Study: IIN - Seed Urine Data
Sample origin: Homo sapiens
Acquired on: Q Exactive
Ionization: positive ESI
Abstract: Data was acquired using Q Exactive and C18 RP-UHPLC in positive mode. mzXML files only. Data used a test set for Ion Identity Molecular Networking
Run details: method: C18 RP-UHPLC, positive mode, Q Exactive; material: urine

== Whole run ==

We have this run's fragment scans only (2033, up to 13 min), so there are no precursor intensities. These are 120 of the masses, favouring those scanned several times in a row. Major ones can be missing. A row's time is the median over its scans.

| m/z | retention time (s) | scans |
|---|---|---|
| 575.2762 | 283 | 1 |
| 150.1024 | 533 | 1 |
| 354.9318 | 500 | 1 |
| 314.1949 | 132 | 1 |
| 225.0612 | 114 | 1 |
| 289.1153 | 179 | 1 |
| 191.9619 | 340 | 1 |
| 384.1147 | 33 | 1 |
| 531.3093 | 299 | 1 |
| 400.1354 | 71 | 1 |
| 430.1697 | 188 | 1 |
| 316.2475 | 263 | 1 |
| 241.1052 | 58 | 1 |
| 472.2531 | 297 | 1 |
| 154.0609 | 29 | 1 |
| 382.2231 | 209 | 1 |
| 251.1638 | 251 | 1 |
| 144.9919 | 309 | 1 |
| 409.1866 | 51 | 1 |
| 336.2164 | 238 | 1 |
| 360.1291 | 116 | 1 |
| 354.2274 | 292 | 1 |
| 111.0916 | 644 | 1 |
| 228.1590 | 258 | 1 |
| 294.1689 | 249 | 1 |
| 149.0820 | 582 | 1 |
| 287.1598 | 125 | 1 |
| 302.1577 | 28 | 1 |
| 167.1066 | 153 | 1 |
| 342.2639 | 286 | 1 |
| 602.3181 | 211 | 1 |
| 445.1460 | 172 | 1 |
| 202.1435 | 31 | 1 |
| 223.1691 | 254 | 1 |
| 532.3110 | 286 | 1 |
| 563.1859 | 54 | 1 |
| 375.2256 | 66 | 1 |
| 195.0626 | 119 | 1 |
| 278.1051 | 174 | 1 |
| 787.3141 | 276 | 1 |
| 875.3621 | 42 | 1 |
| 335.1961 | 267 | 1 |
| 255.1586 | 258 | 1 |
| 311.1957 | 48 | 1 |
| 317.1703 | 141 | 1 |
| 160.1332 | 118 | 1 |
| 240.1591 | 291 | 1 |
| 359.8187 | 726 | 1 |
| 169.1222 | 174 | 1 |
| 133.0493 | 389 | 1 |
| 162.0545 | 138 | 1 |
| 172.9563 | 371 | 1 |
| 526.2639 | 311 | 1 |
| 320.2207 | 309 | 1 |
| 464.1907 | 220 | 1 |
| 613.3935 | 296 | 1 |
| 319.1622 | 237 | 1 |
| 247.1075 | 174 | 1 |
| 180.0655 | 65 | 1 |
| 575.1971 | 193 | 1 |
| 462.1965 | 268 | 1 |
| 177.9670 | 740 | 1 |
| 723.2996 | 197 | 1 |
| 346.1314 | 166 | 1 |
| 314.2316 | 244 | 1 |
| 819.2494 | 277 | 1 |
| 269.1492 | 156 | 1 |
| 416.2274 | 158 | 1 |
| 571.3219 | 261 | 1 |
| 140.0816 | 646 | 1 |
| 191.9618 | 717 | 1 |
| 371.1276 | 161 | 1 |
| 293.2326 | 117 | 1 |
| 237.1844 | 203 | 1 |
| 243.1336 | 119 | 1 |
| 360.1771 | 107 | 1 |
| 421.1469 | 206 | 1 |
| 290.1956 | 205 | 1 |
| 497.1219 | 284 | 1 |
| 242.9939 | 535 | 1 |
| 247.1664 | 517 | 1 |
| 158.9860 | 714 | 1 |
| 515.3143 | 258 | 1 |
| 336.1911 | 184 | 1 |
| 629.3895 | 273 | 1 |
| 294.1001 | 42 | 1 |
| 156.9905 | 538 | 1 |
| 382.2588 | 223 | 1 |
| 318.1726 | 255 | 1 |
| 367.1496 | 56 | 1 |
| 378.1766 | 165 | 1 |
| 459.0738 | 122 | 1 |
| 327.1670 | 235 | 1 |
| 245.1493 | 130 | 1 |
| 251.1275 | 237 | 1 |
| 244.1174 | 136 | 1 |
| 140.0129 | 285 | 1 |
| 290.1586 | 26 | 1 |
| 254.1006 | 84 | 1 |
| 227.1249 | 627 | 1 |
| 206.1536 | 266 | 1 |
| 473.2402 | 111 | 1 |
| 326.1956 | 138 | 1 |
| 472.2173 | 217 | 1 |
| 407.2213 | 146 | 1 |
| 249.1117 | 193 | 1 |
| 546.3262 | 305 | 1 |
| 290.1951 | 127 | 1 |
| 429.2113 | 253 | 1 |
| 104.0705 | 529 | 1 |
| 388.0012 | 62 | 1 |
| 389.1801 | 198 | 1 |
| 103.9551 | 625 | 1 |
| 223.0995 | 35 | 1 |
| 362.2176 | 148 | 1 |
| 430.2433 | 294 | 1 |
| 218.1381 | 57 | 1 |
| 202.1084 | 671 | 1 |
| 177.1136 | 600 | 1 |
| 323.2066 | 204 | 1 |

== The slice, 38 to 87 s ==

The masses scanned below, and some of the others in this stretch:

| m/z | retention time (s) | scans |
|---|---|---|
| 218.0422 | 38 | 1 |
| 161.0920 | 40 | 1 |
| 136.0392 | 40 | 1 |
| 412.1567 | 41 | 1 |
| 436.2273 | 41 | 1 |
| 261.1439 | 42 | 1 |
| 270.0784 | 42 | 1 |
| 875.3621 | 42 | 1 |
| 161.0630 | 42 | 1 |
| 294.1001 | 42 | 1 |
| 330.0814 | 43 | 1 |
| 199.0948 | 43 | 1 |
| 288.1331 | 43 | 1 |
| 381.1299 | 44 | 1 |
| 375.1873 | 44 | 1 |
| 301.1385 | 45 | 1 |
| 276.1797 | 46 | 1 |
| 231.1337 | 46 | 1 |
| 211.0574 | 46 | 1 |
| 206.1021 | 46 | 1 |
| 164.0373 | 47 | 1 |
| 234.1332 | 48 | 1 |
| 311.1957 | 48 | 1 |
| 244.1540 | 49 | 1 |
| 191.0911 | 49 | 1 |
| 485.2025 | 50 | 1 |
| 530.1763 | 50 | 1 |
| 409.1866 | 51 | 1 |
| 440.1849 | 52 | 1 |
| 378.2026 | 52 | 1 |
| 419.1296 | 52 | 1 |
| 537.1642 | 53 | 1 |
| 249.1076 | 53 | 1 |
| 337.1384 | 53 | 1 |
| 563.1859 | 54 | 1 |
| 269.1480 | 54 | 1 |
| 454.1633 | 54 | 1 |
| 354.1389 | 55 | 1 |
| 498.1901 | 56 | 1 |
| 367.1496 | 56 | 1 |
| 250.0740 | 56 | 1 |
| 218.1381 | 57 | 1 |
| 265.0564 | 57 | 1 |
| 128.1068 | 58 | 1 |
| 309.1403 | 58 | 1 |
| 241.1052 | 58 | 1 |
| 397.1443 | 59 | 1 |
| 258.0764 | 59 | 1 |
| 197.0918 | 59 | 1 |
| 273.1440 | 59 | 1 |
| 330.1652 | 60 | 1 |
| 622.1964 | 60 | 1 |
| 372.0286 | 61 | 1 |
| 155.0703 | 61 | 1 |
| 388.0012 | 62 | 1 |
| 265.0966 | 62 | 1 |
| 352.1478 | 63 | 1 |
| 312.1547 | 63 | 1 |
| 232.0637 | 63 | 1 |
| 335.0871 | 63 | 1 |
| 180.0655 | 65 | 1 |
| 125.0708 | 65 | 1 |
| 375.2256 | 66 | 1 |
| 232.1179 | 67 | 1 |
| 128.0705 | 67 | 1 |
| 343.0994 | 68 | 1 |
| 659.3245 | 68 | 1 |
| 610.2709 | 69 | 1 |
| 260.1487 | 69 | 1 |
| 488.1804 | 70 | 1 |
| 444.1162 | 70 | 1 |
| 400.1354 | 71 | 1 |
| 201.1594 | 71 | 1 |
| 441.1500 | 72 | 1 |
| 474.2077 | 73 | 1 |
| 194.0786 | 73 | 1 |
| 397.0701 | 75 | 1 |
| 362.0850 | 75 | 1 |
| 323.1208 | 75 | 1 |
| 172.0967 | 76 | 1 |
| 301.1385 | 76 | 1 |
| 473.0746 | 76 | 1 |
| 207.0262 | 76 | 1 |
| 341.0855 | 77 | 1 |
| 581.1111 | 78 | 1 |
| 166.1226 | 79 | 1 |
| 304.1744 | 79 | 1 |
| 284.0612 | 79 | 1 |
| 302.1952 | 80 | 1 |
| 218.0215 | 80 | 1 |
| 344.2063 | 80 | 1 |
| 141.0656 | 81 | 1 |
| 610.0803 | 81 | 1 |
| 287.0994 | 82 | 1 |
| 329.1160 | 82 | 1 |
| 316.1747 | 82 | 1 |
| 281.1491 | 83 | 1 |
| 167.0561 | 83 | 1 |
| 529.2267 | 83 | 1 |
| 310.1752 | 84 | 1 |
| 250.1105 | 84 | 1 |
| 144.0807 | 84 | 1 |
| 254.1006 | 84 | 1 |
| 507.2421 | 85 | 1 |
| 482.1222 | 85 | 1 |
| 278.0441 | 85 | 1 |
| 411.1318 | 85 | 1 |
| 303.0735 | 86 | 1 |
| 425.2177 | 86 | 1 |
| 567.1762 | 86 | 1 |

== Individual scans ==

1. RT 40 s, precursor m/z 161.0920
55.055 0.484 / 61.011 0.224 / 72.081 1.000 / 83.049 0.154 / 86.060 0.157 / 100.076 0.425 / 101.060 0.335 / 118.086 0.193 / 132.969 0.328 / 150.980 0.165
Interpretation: C6H13N2O3+; most likely C6H12N2O3 as [M+H]+. No structure assigned.
Structure candidates for C6H12N2O3 [M+H]+, most likely first:
N-carbamoyl-valine, CC(C)C(NC(N)=O)C(=O)O: 35%
other: 65%
Fragment ions:
m/z 55.055 C4H7+
m/z 72.081 C4H10N+
m/z 83.049 C5H7O+
m/z 86.060 C4H8NO+
m/z 100.076 C5H10NO+
m/z 101.060 C5H9O2+
m/z 118.086 C5H12NO2+

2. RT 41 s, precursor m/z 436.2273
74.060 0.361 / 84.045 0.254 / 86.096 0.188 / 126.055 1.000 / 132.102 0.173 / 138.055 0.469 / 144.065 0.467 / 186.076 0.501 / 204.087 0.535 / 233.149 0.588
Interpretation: C18H34N3O9+; most likely C18H33N3O9 as [M+H]+. No structure assigned. Likely class: Organooxygen compounds.
Structure candidates for C18H33N3O9 [M+H]+, most likely first:
CC(=O)NC1C(OC(C)C(N)C(=O)NC(CC(C)C)C(=O)O)OC(CO)C(O)C1O (in silico): 10%
CCC(C)C(NC(=O)C(N)C(C)OC1OC(CO)C(O)C(O)C1NC(C)=O)C(=O)O (in silico): 6%
other: 84%
Fragment ions:
m/z 74.060 C3H8NO+
m/z 84.045 C4H6NO+
m/z 86.096 C5H12N+
m/z 126.055 C6H8NO2+
m/z 132.102 C6H14NO2+
m/z 138.055 C7H8NO2+
m/z 144.065 C6H10NO3+
m/z 186.076 C8H12NO4+
m/z 204.087 C8H14NO5+
m/z 233.149 C10H21N2O4+

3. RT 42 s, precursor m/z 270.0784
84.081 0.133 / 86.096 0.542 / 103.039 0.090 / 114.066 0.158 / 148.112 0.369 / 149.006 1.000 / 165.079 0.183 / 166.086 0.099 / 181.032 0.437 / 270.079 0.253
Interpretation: Low-mass fragments fit 148.112 C10H14N+, 103.039 C4H7O3+, 86.096 C5H12N+, 84.081 C5H10N+. Commonly read as 86.096 (leucine or isoleucine immonium), though other structures fit. Candidate ion formulas, none certain: C12H16NO4S+, score 0.40. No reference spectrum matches.

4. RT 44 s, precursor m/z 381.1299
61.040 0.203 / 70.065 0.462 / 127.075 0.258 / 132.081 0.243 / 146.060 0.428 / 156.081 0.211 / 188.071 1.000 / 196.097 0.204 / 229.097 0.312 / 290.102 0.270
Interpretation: C17H21N2O8+; most likely C17H20N2O8 as [M+H]+. No structure assigned.
Structure candidates for C17H20N2O8 [M+H]+, most likely first:
O=C(O)C(Cc1c[nH]c2ccccc12)NC(=O)C1OC(O)C(O)C(O)C1O (in silico): 6%
NC(Cc1cn(C2OC(C(=O)O)C(O)C(O)C2O)c2ccccc12)C(=O)O (in silico): 4%
other: 90%
Fragment ions:
m/z 70.065 C4H8N+
m/z 127.075 C7H11O2+
m/z 132.081 C9H10N+
m/z 146.060 C9H8NO+
m/z 156.081 C11H10N+
m/z 188.071 C11H10NO2+
m/z 196.097 C10H14NO3+
m/z 229.097 C13H13N2O2+
m/z 290.102 C15H16NO5+

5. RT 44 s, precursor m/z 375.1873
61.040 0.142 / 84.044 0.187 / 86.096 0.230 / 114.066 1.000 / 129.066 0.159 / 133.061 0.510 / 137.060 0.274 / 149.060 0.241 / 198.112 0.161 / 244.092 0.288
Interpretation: C15H27N4O7+; most likely C15H26N4O7 as [M+H]+. No structure assigned.
Fragment ions:
m/z 84.044 C4H6NO+
m/z 86.096 C5H12N+
m/z 114.066 C4H8N3O+
m/z 129.066 C5H9N2O2+
m/z 133.061 C4H9N2O3+
m/z 137.060 C8H9O2+
m/z 149.060 C9H9O2+
m/z 198.112 C10H16NO3+
m/z 244.092 C9H14N3O5+

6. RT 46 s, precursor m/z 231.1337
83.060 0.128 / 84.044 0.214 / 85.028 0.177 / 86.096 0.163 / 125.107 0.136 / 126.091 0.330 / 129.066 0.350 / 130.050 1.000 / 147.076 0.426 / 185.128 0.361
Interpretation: C10H19N2O4+; most likely C10H18N2O4 as [M+H]+. No structure assigned. Likely class: Carboxylic acids and derivatives.
Structure candidates for C10H18N2O4 [M+H]+, most likely first:
valerylglutamine, CCCCC(=O)NC(CCC(N)=O)C(=O)O: 21%
isovalerylglutamine, CC(C)CC(=O)NC(CCC(N)=O)C(=O)O: 6%
other: 73%
Fragment ions:
m/z 83.060 C4H7N2+
m/z 84.044 C4H6NO+
m/z 85.028 C4H5O2+
m/z 86.096 C5H12N+
m/z 125.107 C7H13N2+
m/z 126.091 C7H12NO+
m/z 129.066 C5H9N2O2+
m/z 130.050 C5H8NO3+
m/z 147.076 C5H11N2O3+
m/z 185.128 C9H17N2O2+

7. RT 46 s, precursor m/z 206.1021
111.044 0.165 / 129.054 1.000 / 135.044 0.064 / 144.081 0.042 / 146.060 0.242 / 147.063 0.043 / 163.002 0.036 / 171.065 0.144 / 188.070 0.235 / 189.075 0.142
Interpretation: C8H16NO5+; most likely C8H12O5 as [M+NH4]+. No structure assigned.
Structure candidates for C8H12O5 [M+NH4]+, most likely first:
2-[(2S,5R)-5-(carboxymethyl)oxolan-2-yl]acetic acid, O=C(O)CC1CCC(CC(=O)O)O1: 28%
other: 72%
Fragment ions:
m/z 111.044 C6H7O2+
m/z 129.054 C6H9O3+
m/z 135.044 C8H7O2+
m/z 171.065 C8H11O4+
m/z 189.075 C8H13O5+

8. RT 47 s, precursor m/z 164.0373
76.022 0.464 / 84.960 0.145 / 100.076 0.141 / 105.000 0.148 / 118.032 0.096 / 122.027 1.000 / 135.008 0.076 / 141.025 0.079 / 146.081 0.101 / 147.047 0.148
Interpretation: Tentative: N-acetyl-l-cysteine (C5H9NO3S, [M+H]+), CC(=O)NC(CS)C(=O)O, or a close isomer.
Fragment ions:
m/z 76.022 C2H6NS+
m/z 105.000 C3H5O2S+
m/z 118.032 C4H8NOS+
m/z 122.027 C3H8NO2S+

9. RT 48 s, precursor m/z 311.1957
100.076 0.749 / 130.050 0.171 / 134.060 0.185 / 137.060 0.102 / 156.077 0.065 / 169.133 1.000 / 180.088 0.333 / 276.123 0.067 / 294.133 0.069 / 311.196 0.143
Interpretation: Ion formula probably C16H27N2O4+. The call may need more than this one scan.
Fragment ions:
m/z 100.076 C5H10NO+
m/z 130.050 C5H8NO3+
m/z 134.060 C8H8NO+
m/z 137.060 C8H9O2+
m/z 169.133 C9H17N2O+
m/z 311.196 precursor

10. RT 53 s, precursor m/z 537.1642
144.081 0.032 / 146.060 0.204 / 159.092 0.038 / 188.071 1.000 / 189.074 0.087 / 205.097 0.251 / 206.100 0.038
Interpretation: Candidate ion formulas, none certain: C23H29N4O9S+, score 0.12. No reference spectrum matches.

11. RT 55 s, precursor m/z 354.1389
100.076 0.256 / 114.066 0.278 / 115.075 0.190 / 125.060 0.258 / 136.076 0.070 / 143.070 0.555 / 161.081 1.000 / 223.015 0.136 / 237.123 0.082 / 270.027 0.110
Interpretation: Low-mass fragments fit 161.081 C7H13O4+, 143.070 C7H11O3+, 136.076 C8H10NO+, 125.060 C7H9O2+, 115.075 C6H11O2+, 114.066 C4H8N3O+, 100.076 C5H10NO+. Formula: undetermined. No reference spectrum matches.

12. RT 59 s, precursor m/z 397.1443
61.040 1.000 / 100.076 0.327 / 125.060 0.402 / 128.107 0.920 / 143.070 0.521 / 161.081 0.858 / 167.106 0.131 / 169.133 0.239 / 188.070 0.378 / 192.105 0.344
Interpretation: Low-mass fragments fit 161.081 C7H13O4+, 143.070 C7H11O3+, 128.107 C7H14NO+, 125.060 C7H9O2+, 100.076 C5H10NO+. Formula: undetermined. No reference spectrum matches.

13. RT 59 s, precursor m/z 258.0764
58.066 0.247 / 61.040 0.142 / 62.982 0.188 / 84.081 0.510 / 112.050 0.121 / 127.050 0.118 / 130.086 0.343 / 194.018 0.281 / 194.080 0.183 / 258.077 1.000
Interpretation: C9H17NNaO4S+; most likely C9H17NO4S as [M+Na]+. No structure assigned. Likely class: Carboxylic acids and derivatives. Another ion of the same compound would help confirm this.
Fragment ions:
m/z 58.066 C3H8N+
m/z 84.081 C5H10N+
m/z 130.086 C6H12NO2+
m/z 258.077 precursor

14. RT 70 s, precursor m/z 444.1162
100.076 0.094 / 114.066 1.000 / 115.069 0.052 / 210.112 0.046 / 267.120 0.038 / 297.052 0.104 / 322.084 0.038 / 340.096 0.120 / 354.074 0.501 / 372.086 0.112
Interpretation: Low-mass fragments fit 114.066 C4H8N3O+, 100.076 C5H10NO+. Formula: undetermined. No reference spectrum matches.

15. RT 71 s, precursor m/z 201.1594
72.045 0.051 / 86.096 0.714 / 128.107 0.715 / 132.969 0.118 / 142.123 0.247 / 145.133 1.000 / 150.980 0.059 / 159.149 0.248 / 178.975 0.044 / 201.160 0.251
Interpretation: Level 2: C10H20N2O2 | [M+H]+ | CCC(=O)NCCCCCNC(C)=O.
Fragment ions:
m/z 72.045 C3H6NO+
m/z 86.096 C5H12N+
m/z 128.107 C7H14NO+
m/z 142.123 C8H16NO+ (piece *CCCCCNC(=O)CC)
m/z 145.133 C7H17N2O+ (piece *NCCCCCNC(C)=O)
m/z 159.149 C8H19N2O+
m/z 201.160 precursor

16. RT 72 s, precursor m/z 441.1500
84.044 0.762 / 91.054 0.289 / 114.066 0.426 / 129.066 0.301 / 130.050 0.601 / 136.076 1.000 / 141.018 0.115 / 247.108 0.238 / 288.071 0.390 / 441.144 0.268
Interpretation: C19H25N2O10+; most likely C19H24N2O10 as [M+H]+. No structure assigned. Likely class: Carboxylic acids and derivatives.
Structure candidates for C19H24N2O10 [M+H]+, most likely first:
NC(=O)CCC(NC(=O)Cc1ccccc1)C(=O)OC1OC(C(=O)O)C(O)C(O)C1O (in silico): 10%
other: 90%
Fragment ions:
m/z 84.044 C4H6NO+
m/z 91.054 C7H7+
m/z 129.066 C5H9N2O2+
m/z 130.050 C5H8NO3+
m/z 136.076 C8H10NO+
m/z 141.018 C6H5O4+
m/z 247.108 C13H15N2O3+
m/z 288.071 C11H14NO8+

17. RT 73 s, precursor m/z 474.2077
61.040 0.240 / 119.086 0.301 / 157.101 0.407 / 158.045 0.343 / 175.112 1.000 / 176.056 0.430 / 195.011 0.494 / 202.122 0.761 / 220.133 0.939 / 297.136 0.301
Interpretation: Low-mass fragments fit 157.101 C12H13+, 119.086 C9H11+. Candidate ion formulas, none certain: C20H32N3O10+, score 0.35. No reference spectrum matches.

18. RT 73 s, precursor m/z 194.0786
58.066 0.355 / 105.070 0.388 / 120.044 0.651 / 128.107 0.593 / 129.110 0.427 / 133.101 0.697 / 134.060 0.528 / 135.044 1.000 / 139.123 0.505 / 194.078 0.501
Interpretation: C8H13NNaO3+; most likely C8H13NO3 as [M+Na]+. No structure assigned. Another ion of the same compound would help confirm this.
Fragment ions:
m/z 58.066 C3H8N+
m/z 105.070 C8H9+
m/z 120.044 C7H6NO+
m/z 134.060 C8H8NO+
m/z 135.044 C8H7O2+
m/z 194.078 precursor

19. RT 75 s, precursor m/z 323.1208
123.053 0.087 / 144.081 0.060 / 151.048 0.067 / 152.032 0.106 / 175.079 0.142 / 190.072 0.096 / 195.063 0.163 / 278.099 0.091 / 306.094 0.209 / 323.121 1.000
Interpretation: C13H20N2NaO6+; most likely C13H20N2O6 as [M+Na]+. No structure assigned.
Fragment ions:
m/z 123.053 C4H8N2NaO+
m/z 144.081 C10H10N+
m/z 151.048 C5H8N2NaO2+
m/z 152.032 C5H7NNaO3+
m/z 195.063 C8H12NaO4+
m/z 278.099 C12H17NNaO5+
m/z 306.094 C13H17NNaO6+
m/z 323.121 precursor

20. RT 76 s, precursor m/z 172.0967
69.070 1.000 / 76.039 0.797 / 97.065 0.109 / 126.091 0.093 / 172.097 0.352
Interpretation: Comes out with scan 18, and together they fit one molecule, C8H13NO3, as [M+Na]+ there and [M+H]+ here. The ion is then C8H14NO3+.
Fragment ions:
m/z 69.070 C5H9+
m/z 76.039 C2H6NO2+
m/z 97.065 C6H9O+
m/z 126.091 C7H12NO+
m/z 172.097 precursor

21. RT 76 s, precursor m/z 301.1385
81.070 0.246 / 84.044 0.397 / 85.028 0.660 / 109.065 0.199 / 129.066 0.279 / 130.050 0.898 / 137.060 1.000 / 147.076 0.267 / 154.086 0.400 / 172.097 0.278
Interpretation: Comes out with scan 19, and together they fit one molecule, C13H20N2O6, as [M+Na]+ there and [M+H]+ here. That would make the ion C13H21N2O6+.
Fragment ions:
m/z 81.070 C6H9+
m/z 84.044 C4H6NO+
m/z 85.028 C4H5O2+
m/z 109.065 C7H9O+
m/z 129.066 C5H9N2O2+
m/z 130.050 C5H8NO3+
m/z 137.060 C8H9O2+
m/z 147.076 C5H11N2O3+
m/z 154.086 C8H12NO2+
m/z 172.097 C8H14NO3+

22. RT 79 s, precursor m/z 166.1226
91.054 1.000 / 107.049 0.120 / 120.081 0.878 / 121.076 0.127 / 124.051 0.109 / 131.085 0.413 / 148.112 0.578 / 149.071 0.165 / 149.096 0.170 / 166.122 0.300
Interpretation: Ion formula C10H16NO+; adduct and structure open.
Fragment ions:
m/z 91.054 C7H7+
m/z 107.049 C7H7O+
m/z 120.081 C8H10N+
m/z 131.085 C10H11+
m/z 148.112 C10H14N+
m/z 149.096 C10H13O+
m/z 166.122 precursor

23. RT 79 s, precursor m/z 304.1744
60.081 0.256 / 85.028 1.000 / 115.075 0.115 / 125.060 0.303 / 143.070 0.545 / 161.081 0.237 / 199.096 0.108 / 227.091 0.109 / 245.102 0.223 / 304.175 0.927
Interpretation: Level 3: CAR 7:1;O2 | C14H25NO6 | [M+H]+. The places of the oxygens and of any double bond are not determined.
Fragment ions:
m/z 60.081 C3H10N+
m/z 85.028 C4H5O2+
m/z 115.075 C6H11O2+
m/z 125.060 C7H9O2+
m/z 143.070 C7H11O3+
m/z 161.081 C7H13O4+
m/z 199.096 C10H15O4+
m/z 227.091 C11H15O5+
m/z 245.102 C11H17O6+
m/z 304.175 precursor

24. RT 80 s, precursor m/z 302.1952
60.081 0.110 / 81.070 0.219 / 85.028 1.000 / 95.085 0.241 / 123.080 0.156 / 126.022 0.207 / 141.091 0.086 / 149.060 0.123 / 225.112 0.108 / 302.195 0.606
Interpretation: Fragments are those of a acylcarnitine. Mass fits CAR 8:1;O, C15H27NO5, as [M+H]+. Only the carbons, unsaturation and extra oxygens of the chain are known.
Fragment ions:
m/z 60.081 C3H10N+
m/z 81.070 C6H9+
m/z 85.028 C4H5O2+
m/z 95.085 C7H11+
m/z 123.080 C8H11O+
m/z 141.091 C8H13O2+
m/z 149.060 C9H9O2+
m/z 225.112 C12H17O4+
m/z 302.195 precursor

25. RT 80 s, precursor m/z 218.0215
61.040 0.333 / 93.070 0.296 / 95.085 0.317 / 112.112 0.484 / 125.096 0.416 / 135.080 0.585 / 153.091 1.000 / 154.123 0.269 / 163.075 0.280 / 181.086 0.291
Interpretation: Formula: undetermined. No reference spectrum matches.

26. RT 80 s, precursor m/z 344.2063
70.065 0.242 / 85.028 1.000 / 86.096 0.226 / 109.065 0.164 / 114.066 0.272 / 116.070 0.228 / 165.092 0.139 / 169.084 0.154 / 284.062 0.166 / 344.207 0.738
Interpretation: Lipid: CAR 10:2;O2 (C17H29NO6, [M+H]+).
Fragment ions:
m/z 70.065 C4H8N+
m/z 85.028 C4H5O2+
m/z 86.096 C5H12N+
m/z 109.065 C7H9O+
m/z 116.070 C5H10NO2+
m/z 165.092 C10H13O2+
m/z 344.207 precursor

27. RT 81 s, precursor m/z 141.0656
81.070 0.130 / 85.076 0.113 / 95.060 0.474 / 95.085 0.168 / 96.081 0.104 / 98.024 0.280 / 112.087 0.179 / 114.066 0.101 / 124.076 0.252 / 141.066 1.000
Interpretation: C6H9N2O2+; most likely C6H8N2O2 as [M+H]+. No structure assigned.

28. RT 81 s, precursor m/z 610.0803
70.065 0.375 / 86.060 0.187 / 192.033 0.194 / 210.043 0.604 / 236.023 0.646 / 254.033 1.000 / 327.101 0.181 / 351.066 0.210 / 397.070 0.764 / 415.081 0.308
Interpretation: Low-mass fragments fit 86.060 C4H8NO+, 70.065 C4H8N+. Commonly read as 70.065 (proline immonium), though other structures fit. Formula: undetermined. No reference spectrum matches.

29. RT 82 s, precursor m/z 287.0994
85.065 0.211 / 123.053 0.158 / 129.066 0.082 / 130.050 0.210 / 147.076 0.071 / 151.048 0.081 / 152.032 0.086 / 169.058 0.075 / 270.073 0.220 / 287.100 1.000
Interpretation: [M+Na]+ of C13H16N2O4; best candidate, uncertain: Phenylacetylglutamine, NC(=O)CCC(NC(=O)Cc1ccccc1)C(=O)O. Likely class: Carboxylic acids and derivatives.
Structure candidates for C13H16N2O4 [M+Na]+, most likely first:
Phenylacetylglutamine, NC(=O)CCC(NC(=O)Cc1ccccc1)C(=O)O: 64%
other: 36%
Fragment ions:
m/z 85.065 C5H9O+
m/z 123.053 C4H8N2NaO+
m/z 129.066 C5H9N2O2+
m/z 130.050 C5H8NO3+
m/z 147.076 C5H11N2O3+
m/z 151.048 C5H8N2NaO2+
m/z 152.032 C5H7NNaO3+
m/z 169.058 C5H10N2NaO3+
m/z 270.073 C13H13NNaO4+
m/z 287.100 precursor

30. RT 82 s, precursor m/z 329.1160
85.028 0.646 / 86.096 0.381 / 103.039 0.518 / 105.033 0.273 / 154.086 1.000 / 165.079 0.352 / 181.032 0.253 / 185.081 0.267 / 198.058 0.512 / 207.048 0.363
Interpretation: C14H21N2O5S+; most likely C14H20N2O5S as [M+H]+. No structure assigned.
Fragment ions:
m/z 85.028 C4H5O2+
m/z 86.096 C5H12N+
m/z 103.039 C4H7O3+
m/z 105.033 C7H5O+
m/z 154.086 C8H12NO2+
m/z 165.079 C9H11NO2+•
m/z 181.032 C9H9O2S+
m/z 185.081 C9H13O4+
m/z 198.058 C9H12NO2S+
m/z 207.048 C11H11O2S+

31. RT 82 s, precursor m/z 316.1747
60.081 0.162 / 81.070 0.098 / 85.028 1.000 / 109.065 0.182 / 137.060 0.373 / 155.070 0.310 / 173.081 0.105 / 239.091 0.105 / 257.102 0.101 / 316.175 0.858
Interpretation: CAR 8:2;O2, C15H25NO6, [M+H]+; acylcarnitine by its class-specific fragments. Only the carbons, unsaturation and extra oxygens of the chain are known.
Fragment ions:
m/z 60.081 C3H10N+
m/z 81.070 C6H9+
m/z 85.028 C4H5O2+
m/z 109.065 C7H9O+
m/z 137.060 C8H9O2+
m/z 155.070 C8H11O3+
m/z 173.081 C8H13O4+
m/z 239.091 C12H15O5+
m/z 257.102 C12H17O6+
m/z 316.175 precursor

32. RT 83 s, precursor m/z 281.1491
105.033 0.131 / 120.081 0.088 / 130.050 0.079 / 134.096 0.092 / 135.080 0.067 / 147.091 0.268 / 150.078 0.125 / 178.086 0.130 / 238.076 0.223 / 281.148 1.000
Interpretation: Low-mass fragments fit 150.078 C6H8N5+, 147.091 C9H11N2+, 135.080 C9H11O+, 134.096 C9H12N+, 130.050 C5H8NO3+, 120.081 C8H10N+. Commonly read as 120.081 (phenylalanine immonium), though other structures fit. Formula: undetermined. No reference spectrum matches.

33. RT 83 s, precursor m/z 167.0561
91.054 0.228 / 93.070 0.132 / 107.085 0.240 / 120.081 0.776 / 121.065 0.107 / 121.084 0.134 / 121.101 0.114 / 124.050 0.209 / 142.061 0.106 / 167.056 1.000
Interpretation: C6H7N4O2+; most likely C6H6N4O2 as [M+H]+. No structure assigned. Some main peaks are unassigned, so the spectrum may be mixed.

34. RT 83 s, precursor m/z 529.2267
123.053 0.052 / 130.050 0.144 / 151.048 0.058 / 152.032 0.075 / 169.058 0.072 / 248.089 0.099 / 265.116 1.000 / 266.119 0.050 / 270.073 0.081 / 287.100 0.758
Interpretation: Appears at about the same time as scan 29, and together they fit one molecule, C13H16N2O4, as [M+Na]+ there and [2M+H]+ here. So this ion is probably C26H33N4O8+.
Fragment ions:
m/z 130.050 C5H8NO3+

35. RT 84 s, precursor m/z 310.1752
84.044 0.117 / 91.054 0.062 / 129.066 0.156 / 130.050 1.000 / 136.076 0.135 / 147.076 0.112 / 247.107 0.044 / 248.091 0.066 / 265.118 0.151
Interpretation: Ion formula probably C15H24N3O4+. Likely class: Carboxylic acids and derivatives.
Fragment ions:
m/z 84.044 C4H6NO+
m/z 91.054 C7H7+
m/z 129.066 C5H9N2O2+
m/z 130.050 C5H8NO3+
m/z 136.076 C8H10NO+
m/z 147.076 C5H11N2O3+
m/z 247.107 C13H15N2O3+
m/z 265.118 C13H17N2O4+

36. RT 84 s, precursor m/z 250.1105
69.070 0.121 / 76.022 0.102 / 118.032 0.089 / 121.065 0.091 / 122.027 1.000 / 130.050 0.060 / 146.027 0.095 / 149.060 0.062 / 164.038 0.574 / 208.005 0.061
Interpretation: C10H20NO4S+; most likely C10H19NO4S as [M+H]+. No structure assigned. Likely class: Carboxylic acids and derivatives.
Structure candidates for C10H19NO4S [M+H]+, most likely first:
N-acetylfelinine*, CC(=O)NC(CSC(C)(C)CCO)C(=O)O: 18%
other: 82%
Fragment ions:
m/z 69.070 C5H9+
m/z 76.022 C2H6NS+
m/z 118.032 C4H8NOS+
m/z 121.065 C8H9O+
m/z 122.027 C3H8NO2S+
m/z 130.050 C5H8NO3+
m/z 146.027 C5H8NO2S+
m/z 149.060 C9H9O2+
m/z 164.038 C5H10NO3S+

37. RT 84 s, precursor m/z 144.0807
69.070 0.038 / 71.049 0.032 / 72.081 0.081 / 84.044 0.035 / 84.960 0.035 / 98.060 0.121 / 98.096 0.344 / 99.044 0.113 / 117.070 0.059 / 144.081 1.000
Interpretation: Ion formula probably C10H10N+. A better scan would help confirm this.

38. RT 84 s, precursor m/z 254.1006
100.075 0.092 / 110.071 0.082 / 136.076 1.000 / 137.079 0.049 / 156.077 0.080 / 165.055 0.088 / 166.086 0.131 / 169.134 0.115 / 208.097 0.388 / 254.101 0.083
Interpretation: [M+H]+ of C12H15NO5; best candidate, uncertain: N-Lactoyl-tyrosine (N-Lac-Tyr), CC(O)C(=O)NC(Cc1ccc(O)cc1)C(=O)O. A better scan would help confirm this.
Structure candidates for C12H15NO5 [M+H]+, most likely first:
N-Lactoyl-tyrosine (N-Lac-Tyr), CC(O)C(=O)NC(Cc1ccc(O)cc1)C(=O)O: 56%
other: 44%
Fragment ions:
m/z 100.075 C5H10NO+
m/z 136.076 C8H10NO+
m/z 165.055 C9H9O3+
m/z 166.086 C9H12NO2+
m/z 208.097 C11H14NO3+
m/z 254.101 precursor

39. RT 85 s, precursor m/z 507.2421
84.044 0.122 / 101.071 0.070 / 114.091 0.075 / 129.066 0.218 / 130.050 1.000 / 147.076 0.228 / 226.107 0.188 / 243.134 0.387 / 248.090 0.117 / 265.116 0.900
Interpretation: Ion formula probably C22H36N4NaO8+. A better scan would help confirm this.
Fragment ions:
m/z 84.044 C4H6NO+
m/z 101.071 C4H9N2O+
m/z 114.091 C6H12NO+
m/z 129.066 C5H9N2O2+
m/z 130.050 C5H8NO3+
m/z 147.076 C5H11N2O3+
m/z 226.107 C11H16NO4+
m/z 243.134 C11H19N2O4+
m/z 265.116 C11H18N2NaO4+

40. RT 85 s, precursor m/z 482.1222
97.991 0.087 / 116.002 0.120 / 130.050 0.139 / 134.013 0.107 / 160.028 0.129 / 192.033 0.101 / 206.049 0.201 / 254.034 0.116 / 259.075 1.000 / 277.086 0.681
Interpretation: Low-mass fragments fit 130.050 C5H8NO3+. Formula: undetermined. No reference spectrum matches.

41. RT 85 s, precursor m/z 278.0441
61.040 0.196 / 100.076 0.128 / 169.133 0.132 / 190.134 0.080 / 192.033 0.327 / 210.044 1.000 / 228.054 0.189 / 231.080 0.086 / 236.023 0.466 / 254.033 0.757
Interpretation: Low-mass fragments fit 100.076 C5H10NO+. Formula: undetermined. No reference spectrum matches.

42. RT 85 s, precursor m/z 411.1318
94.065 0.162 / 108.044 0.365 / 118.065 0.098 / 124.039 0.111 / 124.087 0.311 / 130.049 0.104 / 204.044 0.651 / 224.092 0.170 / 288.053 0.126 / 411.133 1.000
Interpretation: C17H23N4O6S+; most likely C17H22N4O6S as [M+H]+. No structure assigned. Likely class: Benzene and substituted derivatives.
Structure candidates for C17H22N4O6S [M+H]+, most likely first:
Cc1cc(C)nc(NS(=O)(=O)c2ccc(NC3OCC(O)C(O)C3O)cc2)n1 (in silico): 22%
other: 78%
Fragment ions:
m/z 94.065 C6H8N+
m/z 108.044 C6H6NO+
m/z 118.065 C8H8N+
m/z 124.039 C6H6NO2+
m/z 124.087 C6H10N3+
m/z 130.049 C5H8NO3+
m/z 224.092 C11H14NO4+
m/z 288.053 C11H14NO6S+
m/z 411.133 precursor

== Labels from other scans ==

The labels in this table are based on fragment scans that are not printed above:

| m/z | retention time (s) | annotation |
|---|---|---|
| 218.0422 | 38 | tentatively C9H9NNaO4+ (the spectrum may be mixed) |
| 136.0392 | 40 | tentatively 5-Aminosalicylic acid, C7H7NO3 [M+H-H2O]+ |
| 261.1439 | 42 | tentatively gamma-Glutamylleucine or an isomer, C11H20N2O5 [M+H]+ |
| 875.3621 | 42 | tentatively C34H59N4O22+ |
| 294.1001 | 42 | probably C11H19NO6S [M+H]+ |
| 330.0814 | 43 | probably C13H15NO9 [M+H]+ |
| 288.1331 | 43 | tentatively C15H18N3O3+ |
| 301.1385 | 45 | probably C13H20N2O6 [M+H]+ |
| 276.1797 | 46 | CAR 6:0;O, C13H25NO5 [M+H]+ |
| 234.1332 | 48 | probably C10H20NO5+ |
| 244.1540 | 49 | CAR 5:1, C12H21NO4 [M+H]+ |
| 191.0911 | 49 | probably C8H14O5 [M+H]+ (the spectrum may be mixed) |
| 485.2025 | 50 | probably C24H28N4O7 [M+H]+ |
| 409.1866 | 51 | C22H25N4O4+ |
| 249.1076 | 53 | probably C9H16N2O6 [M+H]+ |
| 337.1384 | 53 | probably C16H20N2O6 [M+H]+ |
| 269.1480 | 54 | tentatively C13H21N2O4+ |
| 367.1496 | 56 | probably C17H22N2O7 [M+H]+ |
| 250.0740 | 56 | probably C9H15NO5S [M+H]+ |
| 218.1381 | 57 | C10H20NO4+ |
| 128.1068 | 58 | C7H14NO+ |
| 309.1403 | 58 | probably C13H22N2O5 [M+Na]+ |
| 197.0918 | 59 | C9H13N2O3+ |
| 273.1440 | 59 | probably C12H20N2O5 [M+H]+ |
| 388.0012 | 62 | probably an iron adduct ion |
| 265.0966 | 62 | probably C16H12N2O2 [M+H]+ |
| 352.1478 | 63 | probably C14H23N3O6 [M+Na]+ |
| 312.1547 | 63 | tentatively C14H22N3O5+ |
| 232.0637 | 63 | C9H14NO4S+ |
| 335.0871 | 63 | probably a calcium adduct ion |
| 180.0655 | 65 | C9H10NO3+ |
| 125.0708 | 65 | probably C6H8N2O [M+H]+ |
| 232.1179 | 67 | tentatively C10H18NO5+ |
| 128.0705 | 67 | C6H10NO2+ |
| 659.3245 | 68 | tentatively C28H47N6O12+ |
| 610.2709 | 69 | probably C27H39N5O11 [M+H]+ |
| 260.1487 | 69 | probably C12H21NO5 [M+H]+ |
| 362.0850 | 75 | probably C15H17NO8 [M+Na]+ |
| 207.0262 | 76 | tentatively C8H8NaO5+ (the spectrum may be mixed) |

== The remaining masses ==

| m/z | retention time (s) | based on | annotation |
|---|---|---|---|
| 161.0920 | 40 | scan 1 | probably C6H12N2O3 [M+H]+ |
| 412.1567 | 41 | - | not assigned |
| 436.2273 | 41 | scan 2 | probably C18H33N3O9 [M+H]+ |
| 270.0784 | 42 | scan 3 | not assigned |
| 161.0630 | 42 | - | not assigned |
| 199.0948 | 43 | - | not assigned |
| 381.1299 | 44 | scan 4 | probably C17H20N2O8 [M+H]+ |
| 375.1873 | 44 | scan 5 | probably C15H26N4O7 [M+H]+ |
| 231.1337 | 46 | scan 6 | probably C10H18N2O4 [M+H]+ |
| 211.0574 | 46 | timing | probably [M+Na]+ of the molecule that gives 206.1021 (C8H12O5) |
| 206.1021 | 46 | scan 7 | probably C8H12O5 [M+NH4]+ |
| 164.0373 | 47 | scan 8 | tentatively N-acetyl-l-cysteine or an isomer, C5H9NO3S [M+H]+ |
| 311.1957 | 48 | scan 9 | tentatively C16H27N2O4+ |
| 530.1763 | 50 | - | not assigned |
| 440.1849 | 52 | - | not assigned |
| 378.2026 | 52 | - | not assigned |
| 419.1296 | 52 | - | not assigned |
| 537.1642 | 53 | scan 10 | not assigned |
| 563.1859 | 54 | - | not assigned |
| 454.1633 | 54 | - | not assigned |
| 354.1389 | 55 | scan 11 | not assigned |
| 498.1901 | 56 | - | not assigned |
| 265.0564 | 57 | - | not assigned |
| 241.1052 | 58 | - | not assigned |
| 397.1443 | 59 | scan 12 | not assigned |
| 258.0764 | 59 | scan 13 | probably C9H17NO4S [M+Na]+ |
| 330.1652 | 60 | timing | probably [M+H]+ of the molecule that gives 352.1478 (C14H23N3O6) |
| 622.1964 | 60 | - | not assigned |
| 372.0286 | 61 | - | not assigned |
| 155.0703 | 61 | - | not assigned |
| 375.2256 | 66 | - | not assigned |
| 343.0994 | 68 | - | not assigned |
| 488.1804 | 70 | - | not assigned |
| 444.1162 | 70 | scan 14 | not assigned |
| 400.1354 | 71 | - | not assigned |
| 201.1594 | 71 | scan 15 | putatively CCC(=O)NCCCCCNC(C)=O, C10H20N2O2 [M+H]+ |
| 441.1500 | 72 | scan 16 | probably C19H24N2O10 [M+H]+ |
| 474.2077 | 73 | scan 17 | not assigned |
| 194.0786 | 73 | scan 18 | probably C8H13NO3 [M+Na]+ |
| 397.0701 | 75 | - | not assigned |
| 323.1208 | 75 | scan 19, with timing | probably [M+Na]+ of the molecule that gives 301.1385 (C13H20N2O6) |
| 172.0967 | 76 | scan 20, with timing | probably [M+H]+ of the molecule that gives 194.0786 (C8H13NO3) |
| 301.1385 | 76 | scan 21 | probably C13H20N2O6 [M+H]+ |
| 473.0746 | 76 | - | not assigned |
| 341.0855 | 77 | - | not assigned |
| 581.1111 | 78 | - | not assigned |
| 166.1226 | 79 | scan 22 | C10H16NO+ |
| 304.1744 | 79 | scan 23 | CAR 7:1;O2, C14H25NO6 [M+H]+ |
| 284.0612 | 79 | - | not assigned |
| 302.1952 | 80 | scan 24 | CAR 8:1;O, C15H27NO5 [M+H]+ |
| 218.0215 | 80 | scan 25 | not assigned |
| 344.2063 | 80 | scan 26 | CAR 10:2;O2, C17H29NO6 [M+H]+ |
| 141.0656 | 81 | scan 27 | probably C6H8N2O2 [M+H]+ |
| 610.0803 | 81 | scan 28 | not assigned |
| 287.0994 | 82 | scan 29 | tentatively Phenylacetylglutamine, C13H16N2O4 [M+Na]+ |
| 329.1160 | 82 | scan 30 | probably C14H20N2O5S [M+H]+ |
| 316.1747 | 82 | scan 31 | CAR 8:2;O2, C15H25NO6 [M+H]+ |
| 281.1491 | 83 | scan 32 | not assigned |
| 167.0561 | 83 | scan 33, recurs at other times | probably C6H6N4O2 [M+H]+ (the spectrum may be mixed) (perhaps background, or a peak's tail) |
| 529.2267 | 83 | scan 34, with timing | probably [2M+H]+ of the molecule that gives 287.0994 (tentatively Phenylacetylglutamine) |
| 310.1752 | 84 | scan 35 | tentatively C15H24N3O4+ |
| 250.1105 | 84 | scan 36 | probably C10H19NO4S [M+H]+ |
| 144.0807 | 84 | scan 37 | tentatively C10H10N+ |
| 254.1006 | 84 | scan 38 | tentatively N-Lactoyl-tyrosine (N-Lac-Tyr), C12H15NO5 [M+H]+ |
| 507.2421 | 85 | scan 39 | tentatively C22H36N4NaO8+ |
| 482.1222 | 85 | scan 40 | not assigned |
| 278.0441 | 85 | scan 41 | not assigned |
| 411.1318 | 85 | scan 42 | probably C17H22N4O6S [M+H]+ |
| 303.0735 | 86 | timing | probably [M+K]+ of the molecule that gives 287.0994 (tentatively Phenylacetylglutamine) |
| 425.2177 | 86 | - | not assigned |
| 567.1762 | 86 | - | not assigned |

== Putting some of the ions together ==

- At 46 s, 2 masses probably come from one molecule, C8H12O5: 206.1021 [M+NH4]+ and 211.0574 [M+Na]+.
- At 63 s, 2 masses probably come from one molecule, C14H23N3O6: 352.1478 [M+Na]+ and 330.1652 [M+H]+.
- At 73 s, 2 masses probably come from one molecule, C8H13NO3: 194.0786 [M+Na]+ and 172.0967 [M+H]+.
- At 76 s, 2 masses probably come from one molecule, C13H20N2O6: 301.1385 [M+H]+ and 323.1208 [M+Na]+.
- At 82 s, 3 masses probably come from one molecule, tentatively Phenylacetylglutamine (C13H16N2O4): 287.0994 [M+Na]+, 303.0735 [M+K]+ and 529.2267 [2M+H]+.